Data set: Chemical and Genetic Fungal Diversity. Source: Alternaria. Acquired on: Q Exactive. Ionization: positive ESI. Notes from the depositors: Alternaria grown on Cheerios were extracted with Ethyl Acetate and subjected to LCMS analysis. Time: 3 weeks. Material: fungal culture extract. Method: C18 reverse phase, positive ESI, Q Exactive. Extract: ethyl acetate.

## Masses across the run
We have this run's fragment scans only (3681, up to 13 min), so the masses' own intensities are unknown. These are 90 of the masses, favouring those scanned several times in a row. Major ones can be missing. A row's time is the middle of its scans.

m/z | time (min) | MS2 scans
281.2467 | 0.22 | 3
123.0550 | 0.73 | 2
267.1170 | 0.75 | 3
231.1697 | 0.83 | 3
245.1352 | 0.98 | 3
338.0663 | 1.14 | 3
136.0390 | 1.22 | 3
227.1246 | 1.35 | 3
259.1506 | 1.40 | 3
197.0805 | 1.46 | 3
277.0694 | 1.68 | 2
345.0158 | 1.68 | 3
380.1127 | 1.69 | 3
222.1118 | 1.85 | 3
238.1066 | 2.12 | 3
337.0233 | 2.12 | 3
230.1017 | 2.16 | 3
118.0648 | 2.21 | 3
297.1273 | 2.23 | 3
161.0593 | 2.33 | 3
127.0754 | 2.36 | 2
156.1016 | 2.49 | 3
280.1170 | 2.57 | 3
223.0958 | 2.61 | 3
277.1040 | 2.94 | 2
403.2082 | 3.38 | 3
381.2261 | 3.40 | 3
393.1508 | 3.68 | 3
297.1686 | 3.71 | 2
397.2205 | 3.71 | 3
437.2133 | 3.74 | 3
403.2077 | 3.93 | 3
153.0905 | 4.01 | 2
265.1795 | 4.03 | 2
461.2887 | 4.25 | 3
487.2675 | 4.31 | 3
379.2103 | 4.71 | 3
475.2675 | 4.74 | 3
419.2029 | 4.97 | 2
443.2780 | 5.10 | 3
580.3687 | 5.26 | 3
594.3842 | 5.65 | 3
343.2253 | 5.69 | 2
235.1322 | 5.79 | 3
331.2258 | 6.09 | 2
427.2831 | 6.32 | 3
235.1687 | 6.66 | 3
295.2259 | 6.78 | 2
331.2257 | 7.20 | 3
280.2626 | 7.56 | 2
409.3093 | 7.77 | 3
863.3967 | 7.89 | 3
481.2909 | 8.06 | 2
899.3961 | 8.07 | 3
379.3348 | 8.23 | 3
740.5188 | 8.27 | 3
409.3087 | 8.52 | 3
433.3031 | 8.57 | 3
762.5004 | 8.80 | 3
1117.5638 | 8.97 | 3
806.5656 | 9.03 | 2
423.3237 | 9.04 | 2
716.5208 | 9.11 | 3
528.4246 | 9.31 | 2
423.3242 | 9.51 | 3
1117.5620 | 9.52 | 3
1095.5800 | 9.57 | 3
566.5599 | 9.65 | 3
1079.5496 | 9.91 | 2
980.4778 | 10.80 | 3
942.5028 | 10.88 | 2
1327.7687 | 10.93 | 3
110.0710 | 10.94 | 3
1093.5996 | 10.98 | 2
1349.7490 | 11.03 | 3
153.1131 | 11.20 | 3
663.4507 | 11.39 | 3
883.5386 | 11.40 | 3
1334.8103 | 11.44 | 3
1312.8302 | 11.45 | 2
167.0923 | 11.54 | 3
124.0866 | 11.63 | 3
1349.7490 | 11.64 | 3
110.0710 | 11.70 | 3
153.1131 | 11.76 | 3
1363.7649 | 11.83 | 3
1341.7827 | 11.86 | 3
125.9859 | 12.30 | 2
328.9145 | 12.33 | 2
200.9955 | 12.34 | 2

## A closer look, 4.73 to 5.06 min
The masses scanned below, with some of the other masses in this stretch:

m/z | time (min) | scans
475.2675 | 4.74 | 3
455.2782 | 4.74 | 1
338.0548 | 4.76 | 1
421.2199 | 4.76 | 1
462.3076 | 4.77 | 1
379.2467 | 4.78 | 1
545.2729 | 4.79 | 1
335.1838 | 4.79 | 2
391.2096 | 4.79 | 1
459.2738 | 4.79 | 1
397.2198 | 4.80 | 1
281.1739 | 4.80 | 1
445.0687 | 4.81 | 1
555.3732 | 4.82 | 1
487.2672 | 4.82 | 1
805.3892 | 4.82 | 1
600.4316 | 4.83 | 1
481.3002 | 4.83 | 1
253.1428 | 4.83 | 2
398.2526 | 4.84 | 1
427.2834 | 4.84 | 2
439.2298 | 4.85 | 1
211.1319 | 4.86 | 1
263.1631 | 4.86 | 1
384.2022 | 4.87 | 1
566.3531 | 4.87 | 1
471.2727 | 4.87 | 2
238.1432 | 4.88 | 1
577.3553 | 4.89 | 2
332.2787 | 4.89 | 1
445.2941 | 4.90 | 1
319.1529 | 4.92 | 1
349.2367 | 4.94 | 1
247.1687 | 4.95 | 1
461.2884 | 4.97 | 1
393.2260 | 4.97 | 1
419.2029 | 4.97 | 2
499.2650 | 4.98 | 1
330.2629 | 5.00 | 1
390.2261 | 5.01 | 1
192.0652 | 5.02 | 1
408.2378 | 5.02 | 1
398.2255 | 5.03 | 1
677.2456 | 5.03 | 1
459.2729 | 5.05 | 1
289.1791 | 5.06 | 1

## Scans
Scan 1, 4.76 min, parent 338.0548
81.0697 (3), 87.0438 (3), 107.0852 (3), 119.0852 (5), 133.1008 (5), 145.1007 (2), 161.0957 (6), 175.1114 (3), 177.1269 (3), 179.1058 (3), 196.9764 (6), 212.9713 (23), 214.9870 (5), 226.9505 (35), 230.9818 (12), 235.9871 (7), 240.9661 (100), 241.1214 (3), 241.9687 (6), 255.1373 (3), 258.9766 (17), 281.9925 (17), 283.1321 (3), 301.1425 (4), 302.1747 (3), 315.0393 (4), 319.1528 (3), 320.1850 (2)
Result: Reads as inorganic or metal-containing ion. (p = 0.80)

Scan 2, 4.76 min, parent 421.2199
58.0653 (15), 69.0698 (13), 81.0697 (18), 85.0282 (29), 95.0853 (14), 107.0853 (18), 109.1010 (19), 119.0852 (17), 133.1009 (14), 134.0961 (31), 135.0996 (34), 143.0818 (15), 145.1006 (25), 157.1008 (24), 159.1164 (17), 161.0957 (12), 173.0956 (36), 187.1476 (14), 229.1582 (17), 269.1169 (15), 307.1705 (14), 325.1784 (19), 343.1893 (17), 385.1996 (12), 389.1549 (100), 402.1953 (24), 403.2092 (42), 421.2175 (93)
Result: C21H34NaO7+; most likely C21H34O7 as [M+Na]+. No structure assigned. (p = 0.71).
Peak formulas, by exact mass:
- 69.0698 = C5H9+
- 81.0697 = C6H9+
- 85.0282 = C4H5O2+
- 95.0853 = C7H11+
- 107.0853 = C8H11+
- 109.1010 = C8H13+
- 119.0852 = C9H11+
- 133.1009 = C10H13+
- 145.1006 = C11H13+
- 157.1008 = C12H13+
- 159.1164 = C12H15+
- 161.0957 = C11H13O+
- 173.0956 = C12H13O+
- 187.1476 = C14H19+
- 229.1582 = C16H21O+
- 325.1784 = C21H25O3+
- 343.1893 = C21H27O4+
- 403.2092 = C21H32NaO6+
- 421.2175 = C21H34NaO7+ (precursor)

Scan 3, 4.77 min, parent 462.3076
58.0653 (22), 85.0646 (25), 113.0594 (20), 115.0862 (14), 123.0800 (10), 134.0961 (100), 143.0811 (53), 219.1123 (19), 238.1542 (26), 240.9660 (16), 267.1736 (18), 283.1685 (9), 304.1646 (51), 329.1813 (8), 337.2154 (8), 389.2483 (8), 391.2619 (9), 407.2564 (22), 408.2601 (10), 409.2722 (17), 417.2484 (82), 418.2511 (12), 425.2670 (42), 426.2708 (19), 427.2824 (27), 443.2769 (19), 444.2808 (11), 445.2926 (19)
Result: By mass alone: 143.0811 C6H11N2O2+, 134.0961 C9H12N+, 123.0800 C8H11O+, 115.0862 C5H11N2O+, 113.0594 C6H9O2+, 85.0646 C5H9O+, 58.0653 C3H8N+.

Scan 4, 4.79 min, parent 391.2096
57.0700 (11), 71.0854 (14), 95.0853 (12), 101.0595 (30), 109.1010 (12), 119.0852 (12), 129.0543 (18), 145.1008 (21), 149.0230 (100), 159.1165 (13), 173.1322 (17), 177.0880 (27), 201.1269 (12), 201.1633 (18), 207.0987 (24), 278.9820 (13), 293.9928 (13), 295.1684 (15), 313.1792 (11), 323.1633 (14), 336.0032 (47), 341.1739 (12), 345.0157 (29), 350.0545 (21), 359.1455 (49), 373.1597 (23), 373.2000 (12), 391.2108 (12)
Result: Tentative composition C22H31O6+. (p = 0.60).
Peak formulas, by exact mass:
- 57.0700 = C4H9+
- 71.0854 = C5H11+
- 95.0853 = C7H11+
- 101.0595 = C5H9O2+
- 109.1010 = C8H13+
- 119.0852 = C9H11+
- 129.0543 = C6H9O3+
- 145.1008 = C11H13+
- 149.0230 = C8H5O3+
- 159.1165 = C12H15+
- 173.1322 = C13H17+
- 201.1269 = C14H17O+
- 201.1633 = C15H21+
- 295.1684 = C20H23O2+
- 313.1792 = C20H25O3+
- 323.1633 = C21H23O3+
- 341.1739 = C21H25O4+
- 373.2000 = C22H29O5+
- 391.2108 = C22H31O6+ (precursor)

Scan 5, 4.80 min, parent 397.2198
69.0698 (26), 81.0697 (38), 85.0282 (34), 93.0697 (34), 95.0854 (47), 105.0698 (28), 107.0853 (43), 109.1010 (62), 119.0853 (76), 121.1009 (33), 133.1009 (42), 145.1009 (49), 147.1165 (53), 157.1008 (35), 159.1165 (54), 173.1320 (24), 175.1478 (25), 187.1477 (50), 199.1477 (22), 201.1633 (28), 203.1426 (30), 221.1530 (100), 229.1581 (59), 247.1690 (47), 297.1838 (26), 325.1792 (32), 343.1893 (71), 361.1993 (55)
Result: Tentative composition C21H33O7+. (p = 0.87).
Peak formulas, by exact mass:
- 69.0698 = C5H9+
- 81.0697 = C6H9+
- 85.0282 = C4H5O2+
- 93.0697 = C7H9+
- 95.0854 = C7H11+
- 105.0698 = C8H9+
- 107.0853 = C8H11+
- 109.1010 = C8H13+
- 119.0853 = C9H11+
- 121.1009 = C9H13+
- 133.1009 = C10H13+
- 145.1009 = C11H13+
- 147.1165 = C11H15+
- 157.1008 = C12H13+
- 159.1165 = C12H15+
- 173.1320 = C13H17+
- 175.1478 = C13H19+
- 187.1477 = C14H19+
- 199.1477 = C15H19+
- 201.1633 = C15H21+
- 203.1426 = C14H19O+
- 221.1530 = C14H21O2+
- 229.1581 = C16H21O+
- 247.1690 = C16H23O2+
- 297.1838 = C20H25O2+
- 325.1792 = C21H25O3+
- 343.1893 = C21H27O4+
- 361.1993 = C21H29O5+

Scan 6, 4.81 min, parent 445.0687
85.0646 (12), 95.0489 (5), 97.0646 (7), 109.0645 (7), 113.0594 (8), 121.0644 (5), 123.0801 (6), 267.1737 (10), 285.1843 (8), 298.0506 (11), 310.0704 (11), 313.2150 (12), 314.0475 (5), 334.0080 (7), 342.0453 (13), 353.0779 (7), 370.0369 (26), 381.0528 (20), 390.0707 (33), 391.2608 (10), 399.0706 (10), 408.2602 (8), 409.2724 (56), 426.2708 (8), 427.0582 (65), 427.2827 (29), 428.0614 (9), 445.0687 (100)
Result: Tentative composition C20H17N2O8S+.

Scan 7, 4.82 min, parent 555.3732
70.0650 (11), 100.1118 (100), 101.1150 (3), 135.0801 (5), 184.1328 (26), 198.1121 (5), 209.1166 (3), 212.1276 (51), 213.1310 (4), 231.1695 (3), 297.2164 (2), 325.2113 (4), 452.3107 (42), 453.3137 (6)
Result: C28H51N4O7+; most likely C28H50N4O7 as [M+H]+. No structure assigned. (p = 0.86).
Peak formulas, by exact mass:
- 70.0650 = C4H8N+
- 100.1118 = C6H14N+
- 135.0801 = C9H11O+
- 184.1328 = C10H18NO2+
- 198.1121 = C10H16NO3+
- 212.1276 = C11H18NO3+
- 325.2113 = C17H29N2O4+
- 452.3107 = C24H42N3O5+

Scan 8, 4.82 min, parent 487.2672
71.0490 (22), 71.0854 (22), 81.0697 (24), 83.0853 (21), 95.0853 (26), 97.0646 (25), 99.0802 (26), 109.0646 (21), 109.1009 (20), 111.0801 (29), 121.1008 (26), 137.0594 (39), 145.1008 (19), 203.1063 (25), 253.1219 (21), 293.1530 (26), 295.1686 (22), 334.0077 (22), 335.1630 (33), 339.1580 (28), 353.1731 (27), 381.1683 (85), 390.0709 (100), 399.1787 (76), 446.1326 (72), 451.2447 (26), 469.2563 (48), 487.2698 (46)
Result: Tentative composition C28H39O7+. (p = 0.77).
Peak formulas, by exact mass:
- 71.0490 = C4H7O+
- 71.0854 = C5H11+
- 81.0697 = C6H9+
- 83.0853 = C6H11+
- 95.0853 = C7H11+
- 97.0646 = C6H9O+
- 99.0802 = C6H11O+
- 109.0646 = C7H9O+
- 109.1009 = C8H13+
- 111.0801 = C7H11O+
- 121.1008 = C9H13+
- 137.0594 = C8H9O2+
- 145.1008 = C11H13+
- 203.1063 = C13H15O2+
- 253.1219 = C17H17O2+
- 293.1530 = C20H21O2+
- 295.1686 = C20H23O2+
- 339.1580 = C21H23O4+
- 353.1731 = C22H25O4+
- 399.1787 = C23H27O6+
- 469.2563 = C28H37O6+
- 487.2698 = C28H39O7+ (precursor)

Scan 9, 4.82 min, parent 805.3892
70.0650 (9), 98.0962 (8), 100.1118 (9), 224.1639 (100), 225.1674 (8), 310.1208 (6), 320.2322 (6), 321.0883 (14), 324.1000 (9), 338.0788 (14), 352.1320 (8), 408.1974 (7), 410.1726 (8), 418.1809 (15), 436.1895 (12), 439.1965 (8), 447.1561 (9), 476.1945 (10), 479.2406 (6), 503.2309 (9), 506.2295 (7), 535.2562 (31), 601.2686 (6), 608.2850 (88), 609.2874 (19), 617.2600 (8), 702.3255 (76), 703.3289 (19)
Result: By mass alone: 100.1118 C6H14N+, 98.0962 C6H12N+, 70.0650 C4H8N+.

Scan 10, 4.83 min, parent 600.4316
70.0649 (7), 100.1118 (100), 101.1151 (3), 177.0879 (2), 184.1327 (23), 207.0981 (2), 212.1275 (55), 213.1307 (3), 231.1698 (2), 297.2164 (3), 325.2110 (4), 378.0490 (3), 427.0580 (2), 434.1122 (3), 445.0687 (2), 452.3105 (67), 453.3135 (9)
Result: C30H58N5O7+; most likely C30H54N4O7 as [M+NH4]+. No structure assigned. (p = 0.89). Class: Carboxylic acids and derivatives.
Peak formulas, by exact mass:
- 70.0649 = C4H8N+
- 100.1118 = C6H14N+
- 184.1327 = C10H18NO2+
- 212.1275 = C11H18NO3+
- 325.2110 = C17H29N2O4+
- 452.3105 = C24H42N3O5+

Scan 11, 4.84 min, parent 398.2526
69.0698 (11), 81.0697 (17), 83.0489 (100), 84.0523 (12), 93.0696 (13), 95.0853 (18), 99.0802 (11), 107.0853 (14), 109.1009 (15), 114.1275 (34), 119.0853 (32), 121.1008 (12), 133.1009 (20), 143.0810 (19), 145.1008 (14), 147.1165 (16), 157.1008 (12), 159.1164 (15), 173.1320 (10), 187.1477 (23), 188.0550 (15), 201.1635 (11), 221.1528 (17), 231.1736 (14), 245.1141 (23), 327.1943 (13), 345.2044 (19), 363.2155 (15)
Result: Tentative composition C21H36NO6+. (p = 0.56).
Peak formulas, by exact mass:
- 69.0698 = C5H9+
- 81.0697 = C6H9+
- 83.0489 = C5H7O+
- 93.0696 = C7H9+
- 95.0853 = C7H11+
- 99.0802 = C6H11O+
- 107.0853 = C8H11+
- 109.1009 = C8H13+
- 114.1275 = C7H16N+
- 119.0853 = C9H11+
- 121.1008 = C9H13+
- 133.1009 = C10H13+
- 145.1008 = C11H13+
- 147.1165 = C11H15+
- 157.1008 = C12H13+
- 159.1164 = C12H15+
- 173.1320 = C13H17+
- 187.1477 = C14H19+
- 188.0550 = C7H10NO5+
- 201.1635 = C15H21+
- 221.1528 = C14H21O2+
- 231.1736 = C16H23O+
- 327.1943 = C21H27O3+
- 345.2044 = C21H29O4+
- 363.2155 = C21H31O5+

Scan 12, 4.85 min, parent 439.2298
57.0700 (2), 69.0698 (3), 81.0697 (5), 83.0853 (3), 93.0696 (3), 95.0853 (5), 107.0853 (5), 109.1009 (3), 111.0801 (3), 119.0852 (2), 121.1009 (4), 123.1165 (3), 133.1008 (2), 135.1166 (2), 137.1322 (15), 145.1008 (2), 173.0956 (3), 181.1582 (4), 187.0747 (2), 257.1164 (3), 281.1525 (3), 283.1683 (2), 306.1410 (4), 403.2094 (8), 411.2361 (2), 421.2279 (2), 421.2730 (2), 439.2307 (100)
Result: Neutral losses: CO to 411.2361, 2 H2O to 403.2094. By mass alone: 145.1008 C11H13+, 137.1322 C10H17+, 135.1166 C10H15+, 133.1008 C10H13+, 123.1165 C9H15+, 121.1009 C9H13+, 119.0852 C9H11+, 111.0801 C7H11O+, 109.1009 C8H13+, 107.0853 C8H11+, 95.0853 C7H11+, 93.0696 C7H9+, 83.0853 C6H11+, 81.0697 C6H9+, 69.0698 C5H9+, 57.0700 C4H9+.

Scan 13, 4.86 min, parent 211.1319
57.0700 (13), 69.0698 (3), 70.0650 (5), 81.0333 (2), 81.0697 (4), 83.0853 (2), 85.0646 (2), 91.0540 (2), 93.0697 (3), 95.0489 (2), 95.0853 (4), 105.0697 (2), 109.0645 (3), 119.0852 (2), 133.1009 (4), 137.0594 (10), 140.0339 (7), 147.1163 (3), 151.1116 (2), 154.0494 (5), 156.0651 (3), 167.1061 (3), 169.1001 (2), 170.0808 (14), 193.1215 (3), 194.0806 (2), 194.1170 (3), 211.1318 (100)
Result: Neutral losses: H2O to 193.1215, C2H4O2 to 151.1116, CH2O2 + H2O to 147.1163. By mass alone: 151.1116 C10H15O+, 147.1163 C11H15+, 137.0594 C8H9O2+, 133.1009 C10H13+, 119.0852 C9H11+, 109.0645 C7H9O+, 105.0697 C8H9+, 95.0853 C7H11+, 95.0489 C6H7O+, 93.0697 C7H9+, 91.0540 C7H7+, 85.0646 C5H9O+, 83.0853 C6H11+, 81.0697 C6H9+, 81.0333 C5H5O+, 69.0698 C5H9+, 57.0700 C4H9+. Often a marker: 91.0540 (benzyl or tropylium); isomers are possible.

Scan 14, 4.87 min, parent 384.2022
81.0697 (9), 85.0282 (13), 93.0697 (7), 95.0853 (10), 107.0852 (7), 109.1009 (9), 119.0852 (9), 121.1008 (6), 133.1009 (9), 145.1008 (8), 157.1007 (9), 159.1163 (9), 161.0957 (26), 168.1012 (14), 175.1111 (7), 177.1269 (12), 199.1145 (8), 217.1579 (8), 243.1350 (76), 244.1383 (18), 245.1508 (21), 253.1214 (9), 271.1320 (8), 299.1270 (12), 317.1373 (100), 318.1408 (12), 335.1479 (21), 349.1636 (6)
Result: By mass alone: 159.1163 C12H15+, 157.1007 C12H13+, 145.1008 C11H13+, 133.1009 C10H13+, 121.1008 C9H13+, 119.0852 C9H11+, 109.1009 C8H13+, 107.0852 C8H11+, 95.0853 C7H11+, 93.0697 C7H9+, 85.0282 C4H5O2+, 81.0697 C6H9+.

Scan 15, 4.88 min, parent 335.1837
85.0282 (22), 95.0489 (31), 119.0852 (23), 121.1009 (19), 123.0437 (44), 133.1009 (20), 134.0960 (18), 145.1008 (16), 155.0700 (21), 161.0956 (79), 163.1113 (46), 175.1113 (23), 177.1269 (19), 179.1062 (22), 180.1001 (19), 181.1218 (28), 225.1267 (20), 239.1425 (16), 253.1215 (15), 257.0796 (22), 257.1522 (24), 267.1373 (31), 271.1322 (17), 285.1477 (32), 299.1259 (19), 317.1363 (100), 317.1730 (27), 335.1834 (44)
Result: Tentative composition C19H27O5+. (p = 0.58).
Chance of each structure for C19H26O5 [M+H]+:
- Methyl nortricycloalternarate, COC(=O)CCC(C)C1=CCC2(C)OC3=C(CC12)C(=O)CCC3O, p=20%
- Rubrosterone, CC12CC(O)C(O)CC1C(=O)C=C1C2CCC2(C)C(=O)CCC12O, p=12%
- something else, p=68%
Peak formulas, by exact mass:
- 85.0282 = C4H5O2+
- 95.0489 = C6H7O+
- 119.0852 = C9H11+
- 121.1009 = C9H13+
- 123.0437 = C7H7O2+
- 133.1009 = C10H13+
- 145.1008 = C11H13+
- 155.0700 = C8H11O3+
- 161.0956 = C11H13O+
- 163.1113 = C11H15O+
- 175.1113 = C12H15O+
- 177.1269 = C12H17O+
- 179.1062 = C11H15O2+
- 181.1218 = C11H17O2+
- 225.1267 = C16H17O+
- 239.1425 = C17H19O+
- 253.1215 = C17H17O2+
- 257.1522 = C17H21O2+
- 267.1373 = C18H19O2+
- 271.1322 = C17H19O3+
- 285.1477 = C18H21O3+
- 317.1730 = C19H25O4+
- 335.1834 = C19H27O5+ (precursor)

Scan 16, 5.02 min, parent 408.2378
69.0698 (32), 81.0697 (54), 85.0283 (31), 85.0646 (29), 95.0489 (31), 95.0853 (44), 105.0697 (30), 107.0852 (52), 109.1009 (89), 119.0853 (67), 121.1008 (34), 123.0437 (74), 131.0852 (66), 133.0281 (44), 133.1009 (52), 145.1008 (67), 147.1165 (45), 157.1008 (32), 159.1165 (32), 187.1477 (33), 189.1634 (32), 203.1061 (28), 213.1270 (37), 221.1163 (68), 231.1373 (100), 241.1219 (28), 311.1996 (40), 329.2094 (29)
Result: Tentative composition C22H34NO6+. This scan alone may not settle the call. (p = 0.68).
Chance of each structure for C22H33NO6 [M+H]+:
- Berkedrimane B, CC(=O)NC(C(=O)OC1CCC(C)(C)C2CC=C3C(=O)OCC3(O)C12C)C(C)C, p=29%
- Minioluteumide D, CC(=O)NC(C(=O)OC1CCC(C)(C)C2CC(O)C3=C(COC3=O)C12C)C(C)C, p=5%
- something else, p=66%
Peak formulas, by exact mass:
- 69.0698 = C5H9+
- 81.0697 = C6H9+
- 85.0283 = C4H5O2+
- 85.0646 = C5H9O+
- 95.0489 = C6H7O+
- 95.0853 = C7H11+
- 105.0697 = C8H9+
- 107.0852 = C8H11+
- 109.1009 = C8H13+
- 119.0853 = C9H11+
- 121.1008 = C9H13+
- 123.0437 = C7H7O2+
- 131.0852 = C10H11+
- 133.0281 = C8H5O2+
- 133.1009 = C10H13+
- 145.1008 = C11H13+
- 147.1165 = C11H15+
- 157.1008 = C12H13+
- 159.1165 = C12H15+
- 187.1477 = C14H19+
- 189.1634 = C14H21+
- 203.1061 = C13H15O2+
- 213.1270 = C15H17O+
- 221.1163 = C13H17O3+
- 231.1373 = C15H19O2+
- 311.1996 = C21H27O2+
- 329.2094 = C21H29O3+

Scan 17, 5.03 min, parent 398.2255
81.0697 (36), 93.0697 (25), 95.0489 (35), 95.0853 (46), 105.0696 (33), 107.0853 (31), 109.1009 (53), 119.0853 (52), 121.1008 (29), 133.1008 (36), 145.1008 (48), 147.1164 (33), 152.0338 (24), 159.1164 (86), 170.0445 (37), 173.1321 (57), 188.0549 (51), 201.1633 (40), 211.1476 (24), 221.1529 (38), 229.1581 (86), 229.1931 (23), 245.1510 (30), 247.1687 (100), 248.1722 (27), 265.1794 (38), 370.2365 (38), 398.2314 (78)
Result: By mass alone: 173.1321 C13H17+, 170.0445 C7H8NO4+, 159.1164 C12H15+, 147.1164 C11H15+, 145.1008 C11H13+, 133.1008 C10H13+, 121.1008 C9H13+, 119.0853 C9H11+, 109.1009 C8H13+, 107.0853 C8H11+, 105.0696 C8H9+, 95.0853 C7H11+, 95.0489 C6H7O+, 93.0697 C7H9+, 81.0697 C6H9+.

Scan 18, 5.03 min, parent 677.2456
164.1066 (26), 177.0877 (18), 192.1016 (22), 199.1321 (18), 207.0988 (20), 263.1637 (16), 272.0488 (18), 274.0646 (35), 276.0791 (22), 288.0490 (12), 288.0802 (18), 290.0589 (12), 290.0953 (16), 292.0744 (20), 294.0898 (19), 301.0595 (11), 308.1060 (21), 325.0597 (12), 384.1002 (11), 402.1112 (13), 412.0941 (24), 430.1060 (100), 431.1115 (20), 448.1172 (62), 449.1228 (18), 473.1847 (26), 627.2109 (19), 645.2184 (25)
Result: Neutral losses: CH4O to 645.2184. By mass alone: 164.1066 C10H14NO+.

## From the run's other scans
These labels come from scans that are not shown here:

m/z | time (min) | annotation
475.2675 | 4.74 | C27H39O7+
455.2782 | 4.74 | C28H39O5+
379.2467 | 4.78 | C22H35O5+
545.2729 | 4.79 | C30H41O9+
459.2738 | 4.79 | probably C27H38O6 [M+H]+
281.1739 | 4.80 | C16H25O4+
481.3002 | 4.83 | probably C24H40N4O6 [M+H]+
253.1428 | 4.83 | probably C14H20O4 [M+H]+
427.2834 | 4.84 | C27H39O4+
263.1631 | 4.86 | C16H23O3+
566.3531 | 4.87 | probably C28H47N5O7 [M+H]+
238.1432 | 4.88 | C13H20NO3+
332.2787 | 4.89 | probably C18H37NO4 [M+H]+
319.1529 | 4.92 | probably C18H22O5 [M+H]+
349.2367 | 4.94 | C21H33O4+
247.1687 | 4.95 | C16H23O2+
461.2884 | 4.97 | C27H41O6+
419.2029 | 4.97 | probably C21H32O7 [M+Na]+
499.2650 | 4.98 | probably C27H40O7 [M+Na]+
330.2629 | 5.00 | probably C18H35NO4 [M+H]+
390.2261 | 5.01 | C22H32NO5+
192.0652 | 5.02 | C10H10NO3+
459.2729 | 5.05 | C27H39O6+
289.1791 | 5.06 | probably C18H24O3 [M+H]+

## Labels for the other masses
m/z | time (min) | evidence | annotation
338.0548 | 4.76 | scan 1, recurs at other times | probably an inorganic or metal-containing ion (perhaps background, or a peak's tail)
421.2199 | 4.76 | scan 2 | probably C21H34O7 [M+Na]+
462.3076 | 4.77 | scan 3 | no label
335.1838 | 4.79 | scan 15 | tentatively C19H27O5+
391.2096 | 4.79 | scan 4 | tentatively C22H31O6+
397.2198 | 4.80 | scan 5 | tentatively C21H33O7+
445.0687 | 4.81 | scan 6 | tentatively C20H17N2O8S+
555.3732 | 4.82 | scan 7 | probably C28H50N4O7 [M+H]+
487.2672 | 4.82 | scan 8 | tentatively C28H39O7+
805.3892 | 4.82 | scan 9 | no label
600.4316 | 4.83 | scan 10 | probably C30H54N4O7 [M+NH4]+
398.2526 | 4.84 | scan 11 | tentatively C21H36NO6+
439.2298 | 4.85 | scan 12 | no label
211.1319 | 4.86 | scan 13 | no label
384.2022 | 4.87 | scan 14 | no label
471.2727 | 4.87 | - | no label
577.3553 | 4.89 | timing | probably [M+Na]+ of the molecule that gives 555.3732 (C28H50N4O7)
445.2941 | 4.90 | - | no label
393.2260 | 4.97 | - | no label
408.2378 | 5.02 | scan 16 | tentatively C22H34NO6+
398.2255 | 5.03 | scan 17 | no label
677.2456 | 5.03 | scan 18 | no label

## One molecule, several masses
- At 4.82 min, 2 masses probably come from one molecule, C28H50N4O7: 555.3732 [M+H]+ and 577.3553 [M+Na]+.